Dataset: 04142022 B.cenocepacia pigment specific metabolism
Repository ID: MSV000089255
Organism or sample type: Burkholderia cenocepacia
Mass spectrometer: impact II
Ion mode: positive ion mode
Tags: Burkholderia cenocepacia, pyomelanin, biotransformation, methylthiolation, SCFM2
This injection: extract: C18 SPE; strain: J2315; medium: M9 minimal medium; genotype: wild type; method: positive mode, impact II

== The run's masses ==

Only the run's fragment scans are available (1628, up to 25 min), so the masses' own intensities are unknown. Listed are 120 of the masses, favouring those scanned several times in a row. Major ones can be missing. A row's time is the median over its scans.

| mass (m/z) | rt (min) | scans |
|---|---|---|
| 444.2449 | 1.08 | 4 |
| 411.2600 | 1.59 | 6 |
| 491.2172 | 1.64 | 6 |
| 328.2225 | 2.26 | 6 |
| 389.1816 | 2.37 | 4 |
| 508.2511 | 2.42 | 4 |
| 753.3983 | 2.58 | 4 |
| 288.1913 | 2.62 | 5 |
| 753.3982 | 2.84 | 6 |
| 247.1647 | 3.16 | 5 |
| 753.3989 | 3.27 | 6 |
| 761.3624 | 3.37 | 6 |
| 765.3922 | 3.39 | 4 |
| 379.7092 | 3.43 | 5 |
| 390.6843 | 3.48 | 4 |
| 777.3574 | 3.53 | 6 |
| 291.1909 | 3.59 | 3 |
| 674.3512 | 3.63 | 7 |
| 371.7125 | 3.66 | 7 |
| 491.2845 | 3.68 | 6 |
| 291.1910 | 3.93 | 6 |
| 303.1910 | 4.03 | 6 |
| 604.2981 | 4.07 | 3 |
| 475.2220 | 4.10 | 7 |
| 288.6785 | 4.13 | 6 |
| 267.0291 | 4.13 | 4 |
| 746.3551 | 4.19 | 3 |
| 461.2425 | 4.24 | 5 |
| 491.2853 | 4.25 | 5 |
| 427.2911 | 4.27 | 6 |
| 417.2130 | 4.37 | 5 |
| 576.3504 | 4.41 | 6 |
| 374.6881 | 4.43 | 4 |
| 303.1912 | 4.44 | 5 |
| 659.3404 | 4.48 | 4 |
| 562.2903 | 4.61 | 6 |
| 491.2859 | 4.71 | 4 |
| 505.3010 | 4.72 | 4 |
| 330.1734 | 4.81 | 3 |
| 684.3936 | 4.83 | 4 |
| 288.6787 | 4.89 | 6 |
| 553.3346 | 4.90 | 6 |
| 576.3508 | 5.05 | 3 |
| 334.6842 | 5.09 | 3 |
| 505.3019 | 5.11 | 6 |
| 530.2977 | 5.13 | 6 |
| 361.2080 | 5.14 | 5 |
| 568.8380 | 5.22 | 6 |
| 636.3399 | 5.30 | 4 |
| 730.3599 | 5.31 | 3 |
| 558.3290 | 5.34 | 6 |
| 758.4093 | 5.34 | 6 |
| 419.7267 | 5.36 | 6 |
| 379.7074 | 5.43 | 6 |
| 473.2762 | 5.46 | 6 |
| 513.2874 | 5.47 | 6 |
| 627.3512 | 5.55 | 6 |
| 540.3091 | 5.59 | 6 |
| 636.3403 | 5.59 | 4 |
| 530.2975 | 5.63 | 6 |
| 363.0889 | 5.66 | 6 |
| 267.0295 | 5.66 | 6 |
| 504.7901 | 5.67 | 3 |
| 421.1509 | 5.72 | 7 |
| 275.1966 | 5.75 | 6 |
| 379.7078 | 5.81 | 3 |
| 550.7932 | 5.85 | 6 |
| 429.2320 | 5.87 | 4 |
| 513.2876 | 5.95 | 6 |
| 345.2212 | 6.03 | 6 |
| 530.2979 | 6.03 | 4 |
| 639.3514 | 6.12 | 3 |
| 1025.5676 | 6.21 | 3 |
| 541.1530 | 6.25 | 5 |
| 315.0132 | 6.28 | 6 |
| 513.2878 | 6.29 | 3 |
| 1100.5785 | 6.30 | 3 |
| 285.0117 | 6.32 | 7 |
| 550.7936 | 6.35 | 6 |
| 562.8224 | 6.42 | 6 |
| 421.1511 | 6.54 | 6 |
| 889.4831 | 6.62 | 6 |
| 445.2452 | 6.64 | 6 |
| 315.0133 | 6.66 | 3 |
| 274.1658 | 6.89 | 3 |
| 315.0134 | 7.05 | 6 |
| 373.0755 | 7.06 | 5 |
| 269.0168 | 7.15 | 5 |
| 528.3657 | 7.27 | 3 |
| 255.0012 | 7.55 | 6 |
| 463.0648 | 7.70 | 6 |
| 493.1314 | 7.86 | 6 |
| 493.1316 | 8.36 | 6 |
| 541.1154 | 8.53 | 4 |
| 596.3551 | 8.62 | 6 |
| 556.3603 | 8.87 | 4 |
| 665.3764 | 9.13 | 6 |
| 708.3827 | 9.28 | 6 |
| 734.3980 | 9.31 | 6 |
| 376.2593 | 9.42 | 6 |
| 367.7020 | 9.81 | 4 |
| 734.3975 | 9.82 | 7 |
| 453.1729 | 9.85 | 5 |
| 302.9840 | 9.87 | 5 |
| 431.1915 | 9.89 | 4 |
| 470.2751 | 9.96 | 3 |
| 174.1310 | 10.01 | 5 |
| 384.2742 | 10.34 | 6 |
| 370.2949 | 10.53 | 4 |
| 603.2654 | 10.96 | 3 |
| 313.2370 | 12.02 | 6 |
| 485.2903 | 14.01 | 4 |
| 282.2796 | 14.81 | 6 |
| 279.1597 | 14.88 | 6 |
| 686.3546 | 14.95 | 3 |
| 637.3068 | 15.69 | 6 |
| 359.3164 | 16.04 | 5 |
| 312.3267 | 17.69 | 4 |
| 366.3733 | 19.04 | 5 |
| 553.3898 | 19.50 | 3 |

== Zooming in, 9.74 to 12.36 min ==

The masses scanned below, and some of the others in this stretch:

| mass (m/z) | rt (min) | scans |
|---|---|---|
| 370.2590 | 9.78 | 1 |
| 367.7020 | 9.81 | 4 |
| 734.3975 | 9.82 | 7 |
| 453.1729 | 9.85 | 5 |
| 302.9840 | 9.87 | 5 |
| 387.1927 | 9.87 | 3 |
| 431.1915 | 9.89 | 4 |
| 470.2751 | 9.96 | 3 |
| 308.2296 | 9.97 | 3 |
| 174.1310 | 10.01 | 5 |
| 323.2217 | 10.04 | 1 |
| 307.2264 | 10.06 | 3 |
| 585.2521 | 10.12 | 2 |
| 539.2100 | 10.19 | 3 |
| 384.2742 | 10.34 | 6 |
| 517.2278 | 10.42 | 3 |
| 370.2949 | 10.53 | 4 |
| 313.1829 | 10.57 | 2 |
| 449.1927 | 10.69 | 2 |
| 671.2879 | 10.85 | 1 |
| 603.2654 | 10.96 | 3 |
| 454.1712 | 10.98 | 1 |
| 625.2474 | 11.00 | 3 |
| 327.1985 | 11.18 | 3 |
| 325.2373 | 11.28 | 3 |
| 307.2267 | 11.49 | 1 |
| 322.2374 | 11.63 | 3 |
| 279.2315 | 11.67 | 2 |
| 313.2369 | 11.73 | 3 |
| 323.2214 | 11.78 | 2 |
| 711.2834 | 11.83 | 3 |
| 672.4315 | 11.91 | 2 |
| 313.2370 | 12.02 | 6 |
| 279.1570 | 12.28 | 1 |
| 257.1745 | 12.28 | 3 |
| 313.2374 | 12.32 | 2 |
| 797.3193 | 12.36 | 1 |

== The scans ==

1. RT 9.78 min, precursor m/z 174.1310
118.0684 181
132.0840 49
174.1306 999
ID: Ion formula C9H20NS+; adduct and structure open. (p = 0.99).
Peak formulas, by exact mass: 174.1306: precursor | 132.0840: C6H14NS+ (loss of C3H6) | 118.0684: C5H12NS+ (loss of C4H8)

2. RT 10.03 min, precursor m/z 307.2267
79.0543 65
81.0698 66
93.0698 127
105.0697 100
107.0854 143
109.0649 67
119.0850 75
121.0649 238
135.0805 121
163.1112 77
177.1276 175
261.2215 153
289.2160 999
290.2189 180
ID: Ion formula C19H31O3+; adduct and structure open. (p = 1.00).
Peak formulas, by exact mass: 289.2160: C19H29O2+ (loss of H2O) | 261.2215: C18H29O+ (loss of CH2O2) | 177.1276: C12H17O+ | 163.1112: C11H15O+ | 135.0805: C9H11O+ | 121.0649: C8H9O+ | 119.0850: C9H11+ | 109.0649: C7H9O+ | 107.0854: C8H11+ | 105.0697: C8H9+ | 93.0698: C7H9+ | 81.0698: C6H9+ | 79.0543: C6H7+

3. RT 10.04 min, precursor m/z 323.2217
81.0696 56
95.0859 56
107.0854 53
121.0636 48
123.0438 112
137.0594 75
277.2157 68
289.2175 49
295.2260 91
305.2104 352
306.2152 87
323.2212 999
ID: Ion formula C19H31O4+; adduct and structure open. (p = 0.97).
Peak formulas, by exact mass: 323.2212: precursor | 305.2104: C19H29O3+ (loss of H2O) | 295.2260: C18H31O3+ (loss of CO) | 277.2157: C18H29O2+ (loss of CH2O2) | 137.0594: C8H9O2+ | 123.0438: C7H7O2+ | 107.0854: C8H11+ | 95.0859: C7H11+ | 81.0696: C6H9+
Possible structures for C19H30O4 [M+H]+ (probability): 0.09 CC1OC(=O)C(=CCCCCCCCCCC=CC2CO2)C1O (in silico) | 0.06 CCCCCCCCCCCC1=CC(=O)C(OC)=C(CO)C1=O | 0.85 none of these

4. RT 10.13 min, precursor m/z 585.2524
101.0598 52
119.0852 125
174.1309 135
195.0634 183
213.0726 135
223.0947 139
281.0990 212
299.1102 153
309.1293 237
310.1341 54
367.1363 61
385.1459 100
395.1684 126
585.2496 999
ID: Ion C26H42NaO13+, likely [M+Na]+ of C26H42O13; structure open. (p = 0.97). Class: Carboxylic acids and derivatives.
Peak formulas, by exact mass: 585.2496: precursor | 395.1684: C18H28NaO8+ | 385.1459: C16H26NaO9+ | 367.1363: C16H24NaO8+ | 309.1293: C23H17O+ | 299.1102: C12H20NaO7+ | 281.0990: C12H18NaO6+ | 223.0947: C10H16NaO4+ | 213.0726: C8H14NaO5+ | 195.0634: C8H12NaO4+ | 119.0852: C9H11+ | 101.0598: C5H9O2+
Possible structures for C26H42O13 [M+Na]+ (probability): 0.15 CCOC(=O)CC(C)OC(=O)CC(C)OC(=O)CC(C)OC(=O)CC(C)OC(=O)CC(C)OC(=O)CC(C)O (in silico) | 0.85 none of these

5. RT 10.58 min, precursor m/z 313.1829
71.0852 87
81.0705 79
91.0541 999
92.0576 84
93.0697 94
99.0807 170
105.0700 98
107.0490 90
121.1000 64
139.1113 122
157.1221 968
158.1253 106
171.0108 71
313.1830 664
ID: [M+H]+ of C17H28O3S; a weak lead is 4-undecylbenzenesulfonic acid, CCCCCCCCCCCc1ccc(S(=O)(=O)O)cc1 or something close to it. (p = 0.69). Class: Benzene and substituted derivatives. A better scan would help confirm this.
Peak formulas, by exact mass: 313.1830: precursor | 171.0108: C7H7O3S+ | 157.1221: C9H17O2+ | 139.1113: C9H15O+ | 107.0490: C7H7O+ | 105.0700: C8H9+ | 99.0807: C6H11O+ | 93.0697: C7H9+ | 91.0541: C7H7+ | 81.0705: C6H9+ | 71.0852: C5H11+

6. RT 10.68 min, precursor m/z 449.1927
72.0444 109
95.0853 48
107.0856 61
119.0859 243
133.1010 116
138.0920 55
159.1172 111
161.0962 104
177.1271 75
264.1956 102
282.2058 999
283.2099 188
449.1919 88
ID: Ranked ion formulas (unconfirmed): C22H29N2O8+ 0.52; C23H33N2O3S2+ 0.14. If right, neutral C22H28N2O8, [M+H]+. Assuming C22H29N2O8+: assigned ions: 264.1956 C16H26NO2+, 177.1271 C12H17O+, 161.0962 C11H13O+, 159.1172 C12H15+, 138.0920 C8H12NO+, 133.1010 C10H13+, 119.0859 C9H11+, 107.0856 C8H11+, 95.0853 C7H11+, 72.0444 C3H6NO+. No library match.

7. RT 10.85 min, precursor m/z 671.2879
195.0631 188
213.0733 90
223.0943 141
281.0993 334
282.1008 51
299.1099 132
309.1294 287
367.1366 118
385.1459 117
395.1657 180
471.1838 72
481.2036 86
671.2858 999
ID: Ion C30H48NaO15+, likely [M+Na]+ of C30H48O15; structure open. (p = 0.97). Class: Carboxylic acids and derivatives.
Peak formulas, by exact mass: 671.2858: precursor | 481.2036: C22H34NaO10+ | 471.1838: C20H32NaO11+ | 385.1459: C16H26NaO9+ | 367.1366: C16H24NaO8+ | 309.1294: C23H17O+ | 299.1099: C12H20NaO7+ | 281.0993: C12H18NaO6+ | 223.0943: C10H16NaO4+ | 213.0733: C8H14NaO5+ | 195.0631: C8H12NaO4+

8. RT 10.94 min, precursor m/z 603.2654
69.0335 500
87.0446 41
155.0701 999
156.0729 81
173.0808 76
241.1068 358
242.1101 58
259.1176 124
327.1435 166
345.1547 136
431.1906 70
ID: Ion C28H43O14+, likely [M+H]+ of C28H42O14; structure open. (p = 0.82).
Peak formulas, by exact mass: 431.1906: C20H31O10+ | 345.1547: C16H25O8+ | 327.1435: C16H23O7+ | 259.1176: C12H19O6+ | 241.1068: C12H17O5+ | 173.0808: C8H13O4+ | 155.0701: C8H11O3+ | 87.0446: C4H7O2+ | 69.0335: C4H5O+
Possible structures (probability): 0.49 CC1CC(=O)OC(C)CC(=O)OC(C)CC(=O)OC(C)CC(=O)OC(C)CC(=O)OC(C)CC(=O)OC(C)CC(=O)O1 as [M+H]+ | 0.12 CC(O)CC(=O)OC(C)CC(=O)OC(C)CC(=O)OC(C)CC(=O)OC(C)CC(=O)OC(C)CC(=O)OC(C)CC(=O)O as [M+H-H2O]+ | 0.39 none of these

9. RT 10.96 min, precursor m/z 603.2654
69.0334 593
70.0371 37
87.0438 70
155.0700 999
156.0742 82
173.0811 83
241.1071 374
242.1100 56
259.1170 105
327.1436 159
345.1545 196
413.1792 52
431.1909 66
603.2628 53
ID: Ion C28H43O14+, likely [M+H]+ of C28H42O14; structure open. (p = 0.82).
Peak formulas, by exact mass: 603.2628: precursor | 431.1909: C20H31O10+ | 413.1792: C20H29O9+ | 345.1545: C16H25O8+ | 327.1436: C16H23O7+ | 259.1170: C12H19O6+ | 241.1071: C12H17O5+ | 173.0811: C8H13O4+ | 155.0700: C8H11O3+ | 87.0438: C4H7O2+ | 69.0334: C4H5O+
Possible structures (probability): 0.49 CC1CC(=O)OC(C)CC(=O)OC(C)CC(=O)OC(C)CC(=O)OC(C)CC(=O)OC(C)CC(=O)OC(C)CC(=O)O1 as [M+H]+ | 0.12 CC(O)CC(=O)OC(C)CC(=O)OC(C)CC(=O)OC(C)CC(=O)OC(C)CC(=O)OC(C)CC(=O)OC(C)CC(=O)O as [M+H-H2O]+ | 0.39 none of these

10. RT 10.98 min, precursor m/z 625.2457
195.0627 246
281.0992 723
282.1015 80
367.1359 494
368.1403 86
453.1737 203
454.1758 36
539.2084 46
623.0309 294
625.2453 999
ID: Elutes with scan 8, and together they fit one molecule, C28H42O14, as [M+H]+ there and [M+Na]+ here. [M+Na]+ of C28H42O14; best candidate, uncertain: CC1CC(=O)OC(C)CC(=O)OC(C)CC(=O)OC(C)CC(=O)OC(C)CC(=O)OC(C)CC(=O)OC(C)CC(=O)O1. (p = 0.59).
Peak formulas, by exact mass: 625.2453: precursor | 539.2084: C24H36NaO12+ (loss of C4H6O2) | 367.1359: C16H24NaO8+ | 281.0992: C12H18NaO6+ | 195.0627: C8H12NaO4+
Possible structures for C28H42O14 [M+Na]+ (probability): 0.59 CC1CC(=O)OC(C)CC(=O)OC(C)CC(=O)OC(C)CC(=O)OC(C)CC(=O)OC(C)CC(=O)OC(C)CC(=O)O1 | 0.06 CCC1OC(=O)C(CC)OC(=O)C(CC)OC(=O)C(CC)OC(=O)C(CC)OC(=O)C(CC)OC(=O)C(CC)OC1=O | 0.35 none of these

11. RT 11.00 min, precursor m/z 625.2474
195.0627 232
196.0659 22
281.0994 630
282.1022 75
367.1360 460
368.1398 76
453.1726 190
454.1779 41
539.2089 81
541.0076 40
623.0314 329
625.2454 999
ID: Elutes with scan 8, and together they fit one molecule, C28H42O14, as [M+H]+ there and [M+Na]+ here. [M+Na]+ of C28H42O14; best candidate, uncertain: CC1CC(=O)OC(C)CC(=O)OC(C)CC(=O)OC(C)CC(=O)OC(C)CC(=O)OC(C)CC(=O)OC(C)CC(=O)O1. (p = 0.58). Class: Carboxylic acids and derivatives.
Peak formulas, by exact mass: 625.2454: precursor | 539.2089: C24H36NaO12+ (loss of C4H6O2) | 453.1726: C20H30NaO10+ | 367.1360: C16H24NaO8+ | 281.0994: C12H18NaO6+ | 195.0627: C8H12NaO4+
Possible structures for C28H42O14 [M+Na]+ (probability): 0.58 CC1CC(=O)OC(C)CC(=O)OC(C)CC(=O)OC(C)CC(=O)OC(C)CC(=O)OC(C)CC(=O)OC(C)CC(=O)O1 | 0.06 CCC1OC(=O)C(CC)OC(=O)C(CC)OC(=O)C(CC)OC(=O)C(CC)OC(=O)C(CC)OC(=O)C(CC)OC1=O | 0.36 none of these

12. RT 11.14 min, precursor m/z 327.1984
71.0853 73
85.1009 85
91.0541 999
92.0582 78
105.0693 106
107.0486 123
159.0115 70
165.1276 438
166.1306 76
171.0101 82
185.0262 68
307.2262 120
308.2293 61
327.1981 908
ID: [M+H]+ of C18H30O3S; a weak lead is Dodecylbenzenesulfonic acid, CCCCCCCCCCCCc1ccc(S(=O)(=O)O)cc1 or something close to it. (p = 0.53). Class: Benzene and substituted derivatives.
Peak formulas, by exact mass: 327.1981: precursor | 185.0262: C8H9O3S+ | 165.1276: C11H17O+ | 159.0115: C6H7O3S+ | 107.0486: C7H7O+ | 105.0693: C8H9+ | 91.0541: C7H7+ | 85.1009: C6H13+ | 71.0853: C5H11+

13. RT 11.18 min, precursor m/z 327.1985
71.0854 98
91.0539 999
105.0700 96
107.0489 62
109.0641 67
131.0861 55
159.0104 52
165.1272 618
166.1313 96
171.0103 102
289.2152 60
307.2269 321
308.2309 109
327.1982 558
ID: [M+H]+ of C18H30O3S; a weak lead is Dodecylbenzenesulfonic acid, CCCCCCCCCCCCc1ccc(S(=O)(=O)O)cc1 or something close to it. (p = 0.53). Class: Benzene and substituted derivatives.
Peak formulas, by exact mass: 327.1982: precursor | 171.0103: C7H7O3S+ | 165.1272: C11H17O+ | 159.0104: C6H7O3S+ | 131.0861: C10H11+ | 109.0641: C7H9O+ | 107.0489: C7H7O+ | 105.0700: C8H9+ | 91.0539: C7H7+ | 71.0854: C5H11+

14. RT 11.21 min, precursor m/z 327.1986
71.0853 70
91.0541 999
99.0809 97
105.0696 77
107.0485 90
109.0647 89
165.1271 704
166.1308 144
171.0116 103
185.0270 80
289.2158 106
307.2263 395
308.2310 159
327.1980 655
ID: [M+H]+ of C18H30O3S; a weak lead is Dodecylbenzenesulfonic acid, CCCCCCCCCCCCc1ccc(S(=O)(=O)O)cc1 or something close to it. (p = 0.53). Class: Benzene and substituted derivatives.
Peak formulas, by exact mass: 327.1980: precursor | 185.0270: C8H9O3S+ | 171.0116: C7H7O3S+ | 165.1271: C11H17O+ | 109.0647: C7H9O+ | 107.0485: C7H7O+ | 105.0696: C8H9+ | 99.0809: C6H11O+ | 91.0541: C7H7+ | 71.0853: C5H11+

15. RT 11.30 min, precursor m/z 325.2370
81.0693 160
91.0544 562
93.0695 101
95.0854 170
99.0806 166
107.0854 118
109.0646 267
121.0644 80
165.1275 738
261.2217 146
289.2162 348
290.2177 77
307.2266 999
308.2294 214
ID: Ion C19H33O4+, likely [M+H]+ of C19H32O4; structure open. (p = 0.92).
Peak formulas, by exact mass: 307.2266: C19H31O3+ (loss of H2O) | 289.2162: C19H29O2+ (loss of 2 H2O) | 261.2217: C18H29O+ (loss of CH2O2 + H2O) | 165.1275: C11H17O+ | 121.0644: C8H9O+ | 109.0646: C7H9O+ | 107.0854: C8H11+ | 99.0806: C6H11O+ | 95.0854: C7H11+ | 93.0695: C7H9+ | 91.0544: C7H7+ | 81.0693: C6H9+

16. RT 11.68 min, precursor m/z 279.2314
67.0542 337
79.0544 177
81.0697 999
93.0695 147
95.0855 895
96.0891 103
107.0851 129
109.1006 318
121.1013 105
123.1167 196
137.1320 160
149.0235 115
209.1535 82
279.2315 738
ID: FA 18:3, C18H30O2, [M+H]+ (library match). Double-bond position and branching are not determined. Compound class: fatty acid.
Peak formulas, by exact mass: 279.2315: precursor | 209.1535: C13H21O2+ (loss of C5H10) | 137.1320: C10H17+ | 123.1167: C9H15+ | 121.1013: C9H13+ | 109.1006: C8H13+ | 107.0851: C8H11+ | 95.0855: C7H11+ | 93.0695: C7H9+ | 81.0697: C6H9+ | 79.0544: C6H7+ | 67.0542: C5H7+

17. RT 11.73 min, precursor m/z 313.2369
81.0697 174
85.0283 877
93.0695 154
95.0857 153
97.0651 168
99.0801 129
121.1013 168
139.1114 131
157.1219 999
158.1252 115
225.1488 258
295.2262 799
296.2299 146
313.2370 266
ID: Ion formula C18H33O4+; adduct and structure open. A better scan would help confirm this. (p = 0.97).
Peak formulas, by exact mass: 313.2370: precursor | 295.2262: C18H31O3+ (loss of H2O) | 225.1488: C13H21O3+ (loss of C5H12O) | 157.1219: C9H17O2+ | 139.1114: C9H15O+ | 121.1013: C9H13+ | 99.0801: C6H11O+ | 97.0651: C6H9O+ | 95.0857: C7H11+ | 93.0695: C7H9+ | 85.0283: C4H5O2+ | 81.0697: C6H9+

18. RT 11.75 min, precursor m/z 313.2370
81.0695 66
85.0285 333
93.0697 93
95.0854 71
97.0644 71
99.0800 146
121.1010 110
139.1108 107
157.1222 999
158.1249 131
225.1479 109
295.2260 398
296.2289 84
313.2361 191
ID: Ion formula C18H33O4+; adduct and structure open. (p = 1.00).
Peak formulas, by exact mass: 313.2361: precursor | 295.2260: C18H31O3+ (loss of H2O) | 225.1479: C13H21O3+ (loss of C5H12O) | 157.1222: C9H17O2+ | 121.1010: C9H13+ | 99.0800: C6H11O+ | 97.0644: C6H9O+ | 95.0854: C7H11+ | 93.0697: C7H9+ | 85.0285: C4H5O2+ | 81.0695: C6H9+

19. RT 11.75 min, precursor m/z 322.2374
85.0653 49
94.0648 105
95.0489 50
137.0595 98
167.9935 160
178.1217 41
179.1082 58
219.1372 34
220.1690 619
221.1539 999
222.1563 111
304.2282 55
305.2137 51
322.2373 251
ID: Ion formula C19H32NO3+; adduct and structure open. (p = 0.98).
Peak formulas, by exact mass: 322.2373: precursor | 304.2282: C19H30NO2+ (loss of H2O) | 221.1539: C14H21O2+ | 220.1690: C14H22NO+ | 137.0595: C8H9O2+ | 95.0489: C6H7O+ | 94.0648: C6H8N+ | 85.0653: C5H9O+

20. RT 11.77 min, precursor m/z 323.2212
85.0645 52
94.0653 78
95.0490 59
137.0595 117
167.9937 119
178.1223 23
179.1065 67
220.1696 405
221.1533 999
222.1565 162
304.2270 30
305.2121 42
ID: Tentative composition C19H31O4+. (p = 0.60).
Peak formulas, by exact mass: 305.2121: C19H29O3+ (loss of H2O) | 221.1533: C14H21O2+ | 179.1065: C11H15O2+ | 137.0595: C8H9O2+ | 95.0490: C6H7O+ | 85.0645: C5H9O+

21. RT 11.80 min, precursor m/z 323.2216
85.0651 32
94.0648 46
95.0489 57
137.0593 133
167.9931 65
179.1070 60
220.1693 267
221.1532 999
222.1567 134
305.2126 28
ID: Tentative composition C19H31O4+. (p = 0.60).
Peak formulas, by exact mass: 221.1532: C14H21O2+ | 179.1070: C11H15O2+ | 137.0593: C8H9O2+ | 95.0489: C6H7O+

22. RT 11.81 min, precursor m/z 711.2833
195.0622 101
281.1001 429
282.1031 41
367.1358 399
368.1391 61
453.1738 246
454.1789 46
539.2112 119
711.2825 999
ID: Ion formula C32H48NaO16+; adduct and structure open. (p = 0.99).
Peak formulas, by exact mass: 711.2825: precursor | 367.1358: C16H24NaO8+ | 281.1001: C12H18NaO6+ | 195.0622: C8H12NaO4+

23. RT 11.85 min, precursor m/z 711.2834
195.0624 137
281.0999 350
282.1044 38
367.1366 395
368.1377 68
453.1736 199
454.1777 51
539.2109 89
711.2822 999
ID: Ion formula C32H48NaO16+; adduct and structure open. (p = 0.99).
Peak formulas, by exact mass: 711.2822: precursor | 453.1736: C20H30NaO10+ | 367.1366: C16H24NaO8+ | 281.0999: C12H18NaO6+ | 195.0624: C8H12NaO4+

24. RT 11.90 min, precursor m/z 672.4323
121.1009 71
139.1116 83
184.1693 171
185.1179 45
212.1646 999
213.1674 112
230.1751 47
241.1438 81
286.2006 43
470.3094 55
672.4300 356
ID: Ranked ion formulas (unconfirmed): C35H62NO11+ 0.69. Assuming C35H62NO11+: fragments: 286.2006 C15H28NO4+, 241.1438 C13H21O4+, 230.1751 C12H24NO3+, 212.1646 C12H22NO2+, 185.1179 C10H17O3+, 184.1693 C11H22NO+, 139.1116 C9H15O+, 121.1009 C9H13+. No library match.

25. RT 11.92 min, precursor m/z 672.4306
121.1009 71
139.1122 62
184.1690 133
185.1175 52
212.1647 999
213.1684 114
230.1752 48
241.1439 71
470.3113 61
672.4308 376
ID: By mass alone: 139.1122 C9H15O+, 121.1009 C9H13+. Formula: undetermined. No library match.

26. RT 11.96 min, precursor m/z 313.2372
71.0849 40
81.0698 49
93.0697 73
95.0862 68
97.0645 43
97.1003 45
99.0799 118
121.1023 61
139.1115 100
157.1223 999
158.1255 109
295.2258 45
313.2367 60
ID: Ion formula C18H33O4+; adduct and structure open. (p = 1.00).
Peak formulas, by exact mass: 313.2367: precursor | 295.2258: C18H31O3+ (loss of H2O) | 157.1223: C9H17O2+ | 139.1115: C9H15O+ | 121.1023: C9H13+ | 99.0799: C6H11O+ | 97.1003: C7H13+ | 97.0645: C6H9O+ | 95.0862: C7H11+ | 93.0697: C7H9+ | 81.0698: C6H9+

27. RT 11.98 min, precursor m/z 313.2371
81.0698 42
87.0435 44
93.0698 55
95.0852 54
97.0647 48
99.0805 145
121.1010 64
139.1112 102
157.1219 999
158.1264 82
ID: Ion formula C18H33O4+; adduct and structure open. (p = 1.00).
Peak formulas, by exact mass: 157.1219: C9H17O2+ | 139.1112: C9H15O+ | 121.1010: C9H13+ | 99.0805: C6H11O+ | 97.0647: C6H9O+ | 95.0852: C7H11+ | 93.0698: C7H9+ | 87.0435: C4H7O2+ | 81.0698: C6H9+

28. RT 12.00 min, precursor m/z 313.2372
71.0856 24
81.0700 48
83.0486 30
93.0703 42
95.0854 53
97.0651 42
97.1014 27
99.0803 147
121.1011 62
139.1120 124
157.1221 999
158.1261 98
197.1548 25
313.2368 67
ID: Ion formula C18H33O4+; adduct and structure open. (p = 1.00).
Peak formulas, by exact mass: 313.2368: precursor | 157.1221: C9H17O2+ | 139.1120: C9H15O+ | 121.1011: C9H13+ | 99.0803: C6H11O+ | 97.0651: C6H9O+ | 95.0854: C7H11+ | 93.0703: C7H9+ | 81.0700: C6H9+

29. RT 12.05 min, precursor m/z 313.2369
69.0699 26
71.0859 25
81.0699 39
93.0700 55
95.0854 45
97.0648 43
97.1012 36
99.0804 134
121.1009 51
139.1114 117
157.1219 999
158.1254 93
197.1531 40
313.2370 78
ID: Ion formula C18H33O4+; adduct and structure open. (p = 1.00).
Peak formulas, by exact mass: 313.2370: precursor | 197.1531: C12H21O2+ | 157.1219: C9H17O2+ | 139.1114: C9H15O+ | 121.1009: C9H13+ | 99.0804: C6H11O+ | 97.0648: C6H9O+ | 95.0854: C7H11+ | 93.0700: C7H9+

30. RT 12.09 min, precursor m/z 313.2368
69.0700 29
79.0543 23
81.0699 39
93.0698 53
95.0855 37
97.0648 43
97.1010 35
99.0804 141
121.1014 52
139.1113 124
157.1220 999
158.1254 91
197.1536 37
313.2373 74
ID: Ion formula C18H33O4+; adduct and structure open. (p = 1.00).
Peak formulas, by exact mass: 313.2373: precursor | 157.1220: C9H17O2+ | 139.1113: C9H15O+ | 121.1014: C9H13+ | 99.0804: C6H11O+ | 97.0648: C6H9O+ | 93.0698: C7H9+

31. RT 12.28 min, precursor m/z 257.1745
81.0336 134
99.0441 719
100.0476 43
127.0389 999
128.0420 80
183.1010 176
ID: Ion C14H25O4+, likely [M+H]+ of C14H24O4; structure open. (p = 0.98).
Peak formulas, by exact mass: 183.1010: C10H15O3+ (loss of C4H10O) | 127.0389: C6H7O3+ | 99.0441: C5H7O2+ | 81.0336: C5H5O+

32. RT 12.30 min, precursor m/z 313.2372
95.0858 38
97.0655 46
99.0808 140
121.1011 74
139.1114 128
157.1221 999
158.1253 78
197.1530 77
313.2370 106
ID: Ion formula C18H33O4+; adduct and structure open. (p = 1.00).
Peak formulas, by exact mass: 313.2370: precursor | 197.1530: C12H21O2+ | 157.1221: C9H17O2+ | 139.1114: C9H15O+ | 121.1011: C9H13+ | 99.0808: C6H11O+ | 97.0655: C6H9O+

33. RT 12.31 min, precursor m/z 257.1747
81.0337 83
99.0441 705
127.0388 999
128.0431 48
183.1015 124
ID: Ion C14H25O4+, likely [M+H]+ of C14H24O4; structure open. (p = 0.98).
Peak formulas, by exact mass: 183.1015: C10H15O3+ (loss of C4H10O) | 127.0388: C6H7O3+ | 99.0441: C5H7O2+ | 81.0337: C5H5O+

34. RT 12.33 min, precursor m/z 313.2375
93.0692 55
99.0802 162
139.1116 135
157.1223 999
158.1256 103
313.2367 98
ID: Ion formula C18H33O4+; adduct and structure open. (p = 0.94).
Peak formulas, by exact mass: 313.2367: precursor | 157.1223: C9H17O2+ | 139.1116: C9H15O+ | 99.0802: C6H11O+ | 93.0692: C7H9+

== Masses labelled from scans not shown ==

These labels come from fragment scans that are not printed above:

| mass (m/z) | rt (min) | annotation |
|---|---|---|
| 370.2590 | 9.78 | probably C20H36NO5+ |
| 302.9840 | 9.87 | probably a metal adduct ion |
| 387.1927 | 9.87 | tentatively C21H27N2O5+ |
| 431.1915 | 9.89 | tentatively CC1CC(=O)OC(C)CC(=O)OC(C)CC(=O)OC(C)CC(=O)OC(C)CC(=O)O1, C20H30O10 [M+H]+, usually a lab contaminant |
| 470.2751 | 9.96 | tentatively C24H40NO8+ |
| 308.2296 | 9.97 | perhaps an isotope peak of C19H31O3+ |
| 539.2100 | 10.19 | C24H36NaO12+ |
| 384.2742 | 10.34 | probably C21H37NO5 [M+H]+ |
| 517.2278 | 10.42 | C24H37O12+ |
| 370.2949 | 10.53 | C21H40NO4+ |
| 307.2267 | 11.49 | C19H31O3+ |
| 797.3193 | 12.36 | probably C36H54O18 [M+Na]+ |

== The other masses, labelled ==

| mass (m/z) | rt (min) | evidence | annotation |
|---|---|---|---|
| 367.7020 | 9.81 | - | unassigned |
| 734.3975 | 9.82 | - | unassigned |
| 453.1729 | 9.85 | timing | probably [M+Na]+ of the molecule that gives 431.1915 (C20H30O10), usually a lab contaminant |
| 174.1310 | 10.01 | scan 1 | C9H20NS+ |
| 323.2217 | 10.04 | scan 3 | C19H31O4+ |
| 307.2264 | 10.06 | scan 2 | C19H31O3+ |
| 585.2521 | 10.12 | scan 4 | probably C26H42O13 [M+Na]+ |
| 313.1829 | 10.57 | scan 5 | tentatively 4-undecylbenzenesulfonic acid or an isomer, C17H28O3S [M+H]+, usually a lab contaminant |
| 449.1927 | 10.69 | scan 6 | unassigned |
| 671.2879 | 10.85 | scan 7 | probably C30H48O15 [M+Na]+ |
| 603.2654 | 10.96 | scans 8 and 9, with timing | probably [M+H]+ of the molecule that gives 625.2474 (C28H42O14), usually a lab contaminant |
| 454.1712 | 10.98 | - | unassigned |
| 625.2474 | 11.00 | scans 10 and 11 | tentatively CC1CC(=O)OC(C)CC(=O)OC(C)CC(=O)OC(C)CC(=O)OC(C)CC(=O)OC(C)CC(=O)OC(C)CC(=O)O1, C28H42O14 [M+Na]+, usually a lab contaminant |
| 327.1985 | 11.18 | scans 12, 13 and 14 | tentatively Dodecylbenzenesulfonic acid or an isomer, C18H30O3S [M+H]+, usually a lab contaminant |
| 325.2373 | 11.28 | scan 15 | probably C19H32O4 [M+H]+ |
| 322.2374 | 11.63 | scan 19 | C19H32NO3+ |
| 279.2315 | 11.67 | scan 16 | putatively FA 18:3, C18H30O2 [M+H]+ |
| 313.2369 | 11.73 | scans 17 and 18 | probably C18H33O4+ |
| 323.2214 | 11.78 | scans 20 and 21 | tentatively C19H31O4+ |
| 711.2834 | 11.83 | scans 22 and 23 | C32H48NaO16+ |
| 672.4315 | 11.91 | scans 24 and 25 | unassigned |
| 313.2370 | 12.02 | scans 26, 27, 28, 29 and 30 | C18H33O4+ |
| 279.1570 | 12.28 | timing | probably [M+Na]+ of the molecule that gives 257.1745 (C14H24O4) |
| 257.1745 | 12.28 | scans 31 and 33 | probably C14H24O4 [M+H]+ |
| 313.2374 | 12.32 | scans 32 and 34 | C18H33O4+ |

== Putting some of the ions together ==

- At 9.89 min, 2 masses probably come from one molecule, tentatively CC1CC(=O)OC(C)CC(=O)OC(C)CC(=O)OC(C)CC(=O)OC(C)CC(=O)O1 (C20H30O10), usually a lab contaminant: 431.1915 [M+H]+ and 453.1729 [M+Na]+.
- At 11.00 min, 2 masses probably come from one molecule, tentatively CC1CC(=O)OC(C)CC(=O)OC(C)CC(=O)OC(C)CC(=O)OC(C)CC(=O)OC(C)CC(=O)OC(C)CC(=O)O1 (C28H42O14), usually a lab contaminant: 625.2474 [M+Na]+ and 603.2654 [M+H]+.
- At 12.28 min, 2 masses probably come from one molecule, C14H24O4: 257.1745 [M+H]+ and 279.1570 [M+Na]+.